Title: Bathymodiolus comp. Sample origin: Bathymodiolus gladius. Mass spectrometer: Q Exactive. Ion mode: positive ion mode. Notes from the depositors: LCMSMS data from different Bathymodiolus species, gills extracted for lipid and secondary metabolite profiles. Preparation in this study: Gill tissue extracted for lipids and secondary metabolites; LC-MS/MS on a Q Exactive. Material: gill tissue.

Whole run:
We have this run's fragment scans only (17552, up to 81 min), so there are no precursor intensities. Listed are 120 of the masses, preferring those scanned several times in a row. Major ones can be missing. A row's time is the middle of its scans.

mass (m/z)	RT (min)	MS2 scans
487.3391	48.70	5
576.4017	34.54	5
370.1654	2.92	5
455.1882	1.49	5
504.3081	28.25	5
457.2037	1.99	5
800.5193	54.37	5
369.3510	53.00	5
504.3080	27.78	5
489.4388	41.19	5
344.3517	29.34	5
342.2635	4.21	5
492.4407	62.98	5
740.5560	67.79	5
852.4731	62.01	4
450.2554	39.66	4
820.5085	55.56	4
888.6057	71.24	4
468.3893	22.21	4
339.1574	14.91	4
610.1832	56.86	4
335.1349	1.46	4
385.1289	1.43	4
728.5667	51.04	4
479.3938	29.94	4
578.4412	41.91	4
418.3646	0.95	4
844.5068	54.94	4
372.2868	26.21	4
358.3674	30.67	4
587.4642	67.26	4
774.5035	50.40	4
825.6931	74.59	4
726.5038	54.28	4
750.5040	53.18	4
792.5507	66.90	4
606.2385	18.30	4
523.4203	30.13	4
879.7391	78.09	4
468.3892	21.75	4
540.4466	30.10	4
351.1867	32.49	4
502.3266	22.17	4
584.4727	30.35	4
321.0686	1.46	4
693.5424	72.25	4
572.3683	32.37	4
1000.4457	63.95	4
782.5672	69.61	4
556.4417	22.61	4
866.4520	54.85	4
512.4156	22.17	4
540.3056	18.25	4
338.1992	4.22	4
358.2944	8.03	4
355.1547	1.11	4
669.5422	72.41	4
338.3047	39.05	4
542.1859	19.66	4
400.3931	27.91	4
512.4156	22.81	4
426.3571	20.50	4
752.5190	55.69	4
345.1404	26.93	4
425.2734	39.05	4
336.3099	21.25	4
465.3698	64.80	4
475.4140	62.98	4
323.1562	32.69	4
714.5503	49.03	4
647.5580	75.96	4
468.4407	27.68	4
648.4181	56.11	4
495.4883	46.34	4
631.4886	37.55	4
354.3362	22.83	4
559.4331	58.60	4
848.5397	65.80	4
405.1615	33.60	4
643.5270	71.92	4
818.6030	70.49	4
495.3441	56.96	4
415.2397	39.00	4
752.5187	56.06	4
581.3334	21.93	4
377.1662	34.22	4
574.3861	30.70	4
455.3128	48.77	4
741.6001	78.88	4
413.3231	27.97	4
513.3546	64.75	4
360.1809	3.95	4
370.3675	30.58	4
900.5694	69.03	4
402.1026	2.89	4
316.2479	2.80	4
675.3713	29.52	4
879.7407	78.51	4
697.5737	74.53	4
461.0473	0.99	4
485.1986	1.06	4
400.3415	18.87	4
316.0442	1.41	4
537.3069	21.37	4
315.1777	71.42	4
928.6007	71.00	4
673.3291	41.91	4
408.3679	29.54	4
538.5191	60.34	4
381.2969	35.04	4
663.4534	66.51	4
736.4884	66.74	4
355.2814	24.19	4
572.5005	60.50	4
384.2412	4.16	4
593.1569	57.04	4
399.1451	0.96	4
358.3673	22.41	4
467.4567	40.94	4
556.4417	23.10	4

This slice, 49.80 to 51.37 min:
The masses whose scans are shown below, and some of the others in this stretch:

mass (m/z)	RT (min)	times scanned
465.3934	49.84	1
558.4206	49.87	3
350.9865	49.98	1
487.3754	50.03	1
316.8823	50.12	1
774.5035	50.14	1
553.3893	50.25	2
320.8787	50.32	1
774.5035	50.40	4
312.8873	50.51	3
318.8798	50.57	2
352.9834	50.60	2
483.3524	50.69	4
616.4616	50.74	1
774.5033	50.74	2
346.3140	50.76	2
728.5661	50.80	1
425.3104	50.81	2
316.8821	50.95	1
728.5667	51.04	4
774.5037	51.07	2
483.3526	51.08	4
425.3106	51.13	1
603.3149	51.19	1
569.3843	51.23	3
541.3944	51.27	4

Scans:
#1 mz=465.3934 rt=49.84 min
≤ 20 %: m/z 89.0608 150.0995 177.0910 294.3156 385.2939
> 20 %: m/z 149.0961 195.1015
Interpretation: Candidate ion formulas, none certain: C29H53O4+, score 0.89. The first would be C29H52O4 as [M+H]+. If C29H53O4+: peaks explained: 195.1015 C11H15O3+, 177.0910 C11H13O2+, 149.0961 C10H13O+.

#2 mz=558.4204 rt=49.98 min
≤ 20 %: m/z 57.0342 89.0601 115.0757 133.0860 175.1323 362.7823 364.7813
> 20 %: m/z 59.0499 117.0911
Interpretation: [M+NH4]+ of C27H56O10; best candidate, uncertain: PPG (9), CC(O)COC(C)COC(C)COC(C)COC(C)COC(C)COC(C)COC(C)COC(C)CO. Confidence 0.57. Class: Organooxygen compounds.
Chance of each structure for C27H56O10 [M+NH4]+:
0.57 PPG (9), CC(O)COC(C)COC(C)COC(C)COC(C)COC(C)COC(C)COC(C)COC(C)CO
0.43 something else
Peak formulas, by exact mass:
117.0911 C6H13O2+
89.0601 C4H9O2+
59.0499 C3H7O+
57.0342 C3H5O+

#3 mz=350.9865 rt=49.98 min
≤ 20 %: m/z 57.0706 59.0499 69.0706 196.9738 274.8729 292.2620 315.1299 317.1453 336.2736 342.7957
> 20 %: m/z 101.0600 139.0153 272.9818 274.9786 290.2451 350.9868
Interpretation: Tentative composition C9H18Cl3NaO4P+. What was isolated is the M+2 isotope of that ion.

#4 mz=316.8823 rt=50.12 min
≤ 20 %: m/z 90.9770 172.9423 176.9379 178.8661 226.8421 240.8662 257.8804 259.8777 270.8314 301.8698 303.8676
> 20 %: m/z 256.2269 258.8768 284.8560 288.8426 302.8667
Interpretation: Reads as inorganic or metal-containing ion. Confidence 0.80.

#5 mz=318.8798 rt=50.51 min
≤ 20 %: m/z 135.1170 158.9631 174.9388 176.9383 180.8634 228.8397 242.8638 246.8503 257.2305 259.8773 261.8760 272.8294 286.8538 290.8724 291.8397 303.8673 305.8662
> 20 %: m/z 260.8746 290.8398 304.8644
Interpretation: Reads as inorganic or metal-containing ion. Confidence 0.80.

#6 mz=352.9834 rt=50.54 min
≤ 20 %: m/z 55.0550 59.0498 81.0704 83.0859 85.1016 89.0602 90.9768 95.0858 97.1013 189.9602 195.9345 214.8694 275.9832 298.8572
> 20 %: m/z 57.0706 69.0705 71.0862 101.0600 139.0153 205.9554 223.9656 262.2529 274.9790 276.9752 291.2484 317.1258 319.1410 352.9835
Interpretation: Low-mass fragments fit 101.0600 C5H9O2+, 97.1013 C7H13+, 95.0858 C7H11+, 89.0602 C4H9O2+, 85.1016 C6H13+, 83.0859 C6H11+, 81.0704 C6H9+, 71.0862 C5H11+, 69.0705 C5H9+, 59.0498 C3H7O+.

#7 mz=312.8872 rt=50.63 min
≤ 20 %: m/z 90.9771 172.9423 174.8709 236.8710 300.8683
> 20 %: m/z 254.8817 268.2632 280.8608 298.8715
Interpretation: Reads as inorganic or metal-containing ion. Confidence 0.80.

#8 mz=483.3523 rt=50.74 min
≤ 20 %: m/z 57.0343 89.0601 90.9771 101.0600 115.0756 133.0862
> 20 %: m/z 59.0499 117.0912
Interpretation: [M+H]+ of C24H50O9: PPG (8), CC(O)COC(C)COC(C)COC(C)COC(C)COC(C)COC(C)COC(C)CO, or an isomer much like it. Confidence 0.94. Class: Organooxygen compounds.
Chance of each structure for C24H50O9 [M+H]+:
0.43 PPG (8), CC(O)COC(C)COC(C)COC(C)COC(C)COC(C)COC(C)COC(C)CO
0.57 something else
Peak formulas, by exact mass:
133.0862 C6H13O3+
117.0912 C6H13O2+
101.0600 C5H9O2+
89.0601 C4H9O2+
59.0499 C3H7O+
57.0343 C3H5O+

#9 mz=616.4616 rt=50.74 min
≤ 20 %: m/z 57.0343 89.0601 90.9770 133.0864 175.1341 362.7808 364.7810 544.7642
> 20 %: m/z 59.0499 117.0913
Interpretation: [M+NH4]+ of C30H62O11: PPG (10), CC(O)COC(C)COC(C)COC(C)COC(C)COC(C)COC(C)COC(C)COC(C)COC(C)CO, or an isomer much like it. Confidence 0.96. Class: Organooxygen compounds.
Chance of each structure for C30H62O11 [M+NH4]+:
0.39 PPG (10), CC(O)COC(C)COC(C)COC(C)COC(C)COC(C)COC(C)COC(C)COC(C)COC(C)CO
0.06 CC(O)COC(C)COC(C)COC(C)COC(C)COCC(C)OCC(C)OCC(C)OCC(C)OCC(C)O
0.55 something else
Peak formulas, by exact mass:
175.1341 C9H19O3+
117.0913 C6H13O2+
89.0601 C4H9O2+
59.0499 C3H7O+
57.0343 C3H5O+

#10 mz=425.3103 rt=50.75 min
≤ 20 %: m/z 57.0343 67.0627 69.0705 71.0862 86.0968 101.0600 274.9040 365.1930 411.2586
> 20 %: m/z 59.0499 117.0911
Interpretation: [M+H]+ of C21H44O8: PPG (7), CC(O)COC(C)COC(C)COC(C)COC(C)COC(C)COC(C)CO, or an isomer much like it. Confidence 0.92. Class: Organooxygen compounds.
Chance of each structure for C21H44O8 [M+H]+:
0.48 PPG (7), CC(O)COC(C)COC(C)COC(C)COC(C)COC(C)COC(C)CO
0.52 something else
Peak formulas, by exact mass:
117.0911 C6H13O2+
101.0600 C5H9O2+
59.0499 C3H7O+
57.0343 C3H5O+

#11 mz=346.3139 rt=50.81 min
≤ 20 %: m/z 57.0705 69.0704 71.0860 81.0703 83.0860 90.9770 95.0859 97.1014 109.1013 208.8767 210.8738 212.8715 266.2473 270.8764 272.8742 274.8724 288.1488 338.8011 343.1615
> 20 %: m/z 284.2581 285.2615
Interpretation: Low-mass fragments fit 83.0860 C6H11+, 57.0705 C4H9+.

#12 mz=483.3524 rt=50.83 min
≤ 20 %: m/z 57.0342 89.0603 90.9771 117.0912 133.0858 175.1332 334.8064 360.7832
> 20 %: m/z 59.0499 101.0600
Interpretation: [M+H]+ of C24H50O9: PPG (8), CC(O)COC(C)COC(C)COC(C)COC(C)COC(C)COC(C)COC(C)CO, or an isomer much like it. Confidence 0.94. Class: Organooxygen compounds.
Chance of each structure for C24H50O9 [M+H]+:
0.43 PPG (8), CC(O)COC(C)COC(C)COC(C)COC(C)COC(C)COC(C)COC(C)CO
0.57 something else
Peak formulas, by exact mass:
133.0858 C6H13O3+
117.0912 C6H13O2+
101.0600 C5H9O2+
89.0603 C4H9O2+
59.0499 C3H7O+
57.0342 C3H5O+

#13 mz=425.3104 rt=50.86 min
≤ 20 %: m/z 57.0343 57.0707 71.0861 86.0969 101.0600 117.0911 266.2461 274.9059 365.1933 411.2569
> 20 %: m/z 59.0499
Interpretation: [M+H]+ of C21H44O8: PPG (7), CC(O)COC(C)COC(C)COC(C)COC(C)COC(C)COC(C)CO, or an isomer much like it. Confidence 0.92. Class: Organooxygen compounds.
Chance of each structure for C21H44O8 [M+H]+:
0.48 PPG (7), CC(O)COC(C)COC(C)COC(C)COC(C)COC(C)COC(C)CO
0.52 something else
Peak formulas, by exact mass:
117.0911 C6H13O2+
101.0600 C5H9O2+
59.0499 C3H7O+
57.0707 C4H9+
57.0343 C3H5O+

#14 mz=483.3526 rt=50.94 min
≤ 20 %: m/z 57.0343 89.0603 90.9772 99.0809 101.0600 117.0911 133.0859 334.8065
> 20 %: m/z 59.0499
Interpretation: [M+H]+ of C24H50O9: PPG (8), CC(O)COC(C)COC(C)COC(C)COC(C)COC(C)COC(C)COC(C)CO, or an isomer much like it. Confidence 0.94. Class: Organooxygen compounds.
Chance of each structure for C24H50O9 [M+H]+:
0.43 PPG (8), CC(O)COC(C)COC(C)COC(C)COC(C)COC(C)COC(C)COC(C)CO
0.57 something else
Peak formulas, by exact mass:
117.0911 C6H13O2+
101.0600 C5H9O2+
89.0603 C4H9O2+
59.0499 C3H7O+
57.0343 C3H5O+

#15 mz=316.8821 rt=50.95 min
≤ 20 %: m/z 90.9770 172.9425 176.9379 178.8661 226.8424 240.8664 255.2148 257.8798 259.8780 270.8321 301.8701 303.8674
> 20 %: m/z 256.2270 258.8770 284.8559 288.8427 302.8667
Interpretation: Reads as inorganic or metal-containing ion. Confidence 0.80.

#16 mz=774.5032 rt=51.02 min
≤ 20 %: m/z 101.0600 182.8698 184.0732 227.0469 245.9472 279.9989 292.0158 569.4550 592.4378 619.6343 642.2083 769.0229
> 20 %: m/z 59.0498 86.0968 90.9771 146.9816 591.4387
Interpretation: C42H74NNaO8P+; most likely C42H74NO8P as [M+Na]+. No structure assigned. Confidence 0.94. Class: Glycerophospholipids.
Peak formulas, by exact mass:
279.9989 C9H8NNaO6P+
146.9816 C2H5NaO4P+
101.0600 C5H9O2+
86.0968 C5H12N+
59.0498 C3H7O+

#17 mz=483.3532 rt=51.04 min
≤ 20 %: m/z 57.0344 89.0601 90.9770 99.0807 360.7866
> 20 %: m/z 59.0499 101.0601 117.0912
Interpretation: [M+H]+ of C24H50O9: PPG (8), CC(O)COC(C)COC(C)COC(C)COC(C)COC(C)COC(C)COC(C)CO, or an isomer much like it. Confidence 0.95. Class: Organooxygen compounds.
Chance of each structure for C24H50O9 [M+H]+:
0.44 PPG (8), CC(O)COC(C)COC(C)COC(C)COC(C)COC(C)COC(C)COC(C)CO
0.56 something else
Peak formulas, by exact mass:
117.0912 C6H13O2+
101.0601 C5H9O2+
89.0601 C4H9O2+
59.0499 C3H7O+
57.0344 C3H5O+

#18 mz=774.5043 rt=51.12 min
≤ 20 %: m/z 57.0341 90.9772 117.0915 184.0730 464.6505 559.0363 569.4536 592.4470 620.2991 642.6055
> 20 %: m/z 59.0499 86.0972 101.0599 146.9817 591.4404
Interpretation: C42H74NNaO8P+; most likely C42H74NO8P as [M+Na]+. No structure assigned. Confidence 0.94. Class: Glycerophospholipids.
Peak formulas, by exact mass:
592.4470 C33H64NNaO4P+
146.9817 C2H5NaO4P+
117.0915 C6H13O2+
101.0599 C5H9O2+
86.0972 C5H12N+
59.0499 C3H7O+
57.0341 C3H5O+

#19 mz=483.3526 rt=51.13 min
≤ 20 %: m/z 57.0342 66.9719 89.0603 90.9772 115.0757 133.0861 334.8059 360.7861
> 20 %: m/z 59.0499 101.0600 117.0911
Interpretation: [M+H]+ of C24H50O9: PPG (8), CC(O)COC(C)COC(C)COC(C)COC(C)COC(C)COC(C)COC(C)CO, or an isomer much like it. Confidence 0.94. Class: Organooxygen compounds.
Chance of each structure for C24H50O9 [M+H]+:
0.43 PPG (8), CC(O)COC(C)COC(C)COC(C)COC(C)COC(C)COC(C)COC(C)CO
0.57 something else
Peak formulas, by exact mass:
117.0911 C6H13O2+
101.0600 C5H9O2+
89.0603 C4H9O2+
59.0499 C3H7O+
57.0342 C3H5O+

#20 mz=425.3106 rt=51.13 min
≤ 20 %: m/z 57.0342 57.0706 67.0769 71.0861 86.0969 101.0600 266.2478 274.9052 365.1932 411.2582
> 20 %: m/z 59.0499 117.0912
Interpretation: [M+H]+ of C21H44O8: PPG (7), CC(O)COC(C)COC(C)COC(C)COC(C)COC(C)COC(C)CO, or an isomer much like it. Confidence 0.92. Class: Organooxygen compounds.
Chance of each structure for C21H44O8 [M+H]+:
0.48 PPG (7), CC(O)COC(C)COC(C)COC(C)COC(C)COC(C)COC(C)CO
0.52 something else
Peak formulas, by exact mass:
117.0912 C6H13O2+
101.0600 C5H9O2+
59.0499 C3H7O+
57.0342 C3H5O+

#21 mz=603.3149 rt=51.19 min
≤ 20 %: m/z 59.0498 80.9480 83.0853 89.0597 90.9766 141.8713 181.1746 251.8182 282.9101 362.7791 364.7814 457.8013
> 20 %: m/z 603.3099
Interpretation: Low-mass fragments fit 89.0597 C4H9O2+, 83.0853 C6H11+, 59.0498 C3H7O+.

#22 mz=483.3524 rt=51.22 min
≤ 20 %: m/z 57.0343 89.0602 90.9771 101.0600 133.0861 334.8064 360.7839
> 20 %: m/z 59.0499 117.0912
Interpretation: [M+H]+ of C24H50O9: PPG (8), CC(O)COC(C)COC(C)COC(C)COC(C)COC(C)COC(C)COC(C)CO, or an isomer much like it. Confidence 0.94. Class: Organooxygen compounds.
Chance of each structure for C24H50O9 [M+H]+:
0.43 PPG (8), CC(O)COC(C)COC(C)COC(C)COC(C)COC(C)COC(C)COC(C)CO
0.57 something else
Peak formulas, by exact mass:
117.0912 C6H13O2+
101.0600 C5H9O2+
89.0602 C4H9O2+
59.0499 C3H7O+
57.0343 C3H5O+

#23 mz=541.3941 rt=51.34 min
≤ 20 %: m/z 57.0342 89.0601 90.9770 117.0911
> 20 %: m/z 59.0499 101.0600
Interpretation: [M+H]+ of C27H56O10: PPG (9), CC(O)COC(C)COC(C)COC(C)COC(C)COC(C)COC(C)COC(C)COC(C)CO, or an isomer much like it. Confidence 0.91. Class: Organooxygen compounds.
Chance of each structure for C27H56O10 [M+H]+:
0.46 PPG (9), CC(O)COC(C)COC(C)COC(C)COC(C)COC(C)COC(C)COC(C)COC(C)CO
0.54 something else
Peak formulas, by exact mass:
117.0911 C6H13O2+
101.0600 C5H9O2+
89.0601 C4H9O2+
59.0499 C3H7O+
57.0342 C3H5O+

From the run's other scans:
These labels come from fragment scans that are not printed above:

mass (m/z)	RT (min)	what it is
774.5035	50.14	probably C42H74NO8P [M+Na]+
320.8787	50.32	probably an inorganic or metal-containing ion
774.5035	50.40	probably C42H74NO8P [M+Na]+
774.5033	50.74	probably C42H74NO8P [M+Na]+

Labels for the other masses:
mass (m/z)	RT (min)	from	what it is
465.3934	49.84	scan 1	no label
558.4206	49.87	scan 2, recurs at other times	tentatively PPG (9), C27H56O10 [M+NH4]+, usually a lab contaminant (perhaps background, or a peak's tail)
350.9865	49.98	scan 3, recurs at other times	perhaps an isotope peak of C9H18Cl3NaO4P+ (perhaps background, or a peak's tail)
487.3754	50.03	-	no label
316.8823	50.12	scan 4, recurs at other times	probably an inorganic or metal-containing ion (perhaps background, or a peak's tail)
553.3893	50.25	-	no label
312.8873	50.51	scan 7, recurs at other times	probably an inorganic or metal-containing ion (perhaps background, or a peak's tail)
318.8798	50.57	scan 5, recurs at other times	probably an inorganic or metal-containing ion (perhaps background, or a peak's tail)
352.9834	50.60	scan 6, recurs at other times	no label (perhaps background, or a peak's tail)
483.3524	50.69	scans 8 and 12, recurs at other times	PPG (8) or an isomer, C24H50O9 [M+H]+, usually a lab contaminant (perhaps background, or a peak's tail)
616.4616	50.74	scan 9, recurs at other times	PPG (10) or an isomer, C30H62O11 [M+NH4]+, usually a lab contaminant (perhaps background, or a peak's tail)
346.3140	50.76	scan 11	no label
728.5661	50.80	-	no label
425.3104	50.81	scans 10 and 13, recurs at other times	PPG (7) or an isomer, C21H44O8 [M+H]+, usually a lab contaminant (perhaps background, or a peak's tail)
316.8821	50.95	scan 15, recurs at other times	probably an inorganic or metal-containing ion (perhaps background, or a peak's tail)
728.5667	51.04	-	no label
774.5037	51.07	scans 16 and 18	probably C42H74NO8P [M+Na]+
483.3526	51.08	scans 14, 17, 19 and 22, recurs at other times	PPG (8) or an isomer, C24H50O9 [M+H]+, usually a lab contaminant (perhaps background, or a peak's tail)
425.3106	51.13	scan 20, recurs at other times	PPG (7) or an isomer, C21H44O8 [M+H]+, usually a lab contaminant (perhaps background, or a peak's tail)
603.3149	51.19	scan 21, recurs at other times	no label (perhaps background, or a peak's tail)
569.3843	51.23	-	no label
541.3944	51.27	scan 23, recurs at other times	PPG (9) or an isomer, C27H56O10 [M+H]+, usually a lab contaminant (perhaps background, or a peak's tail)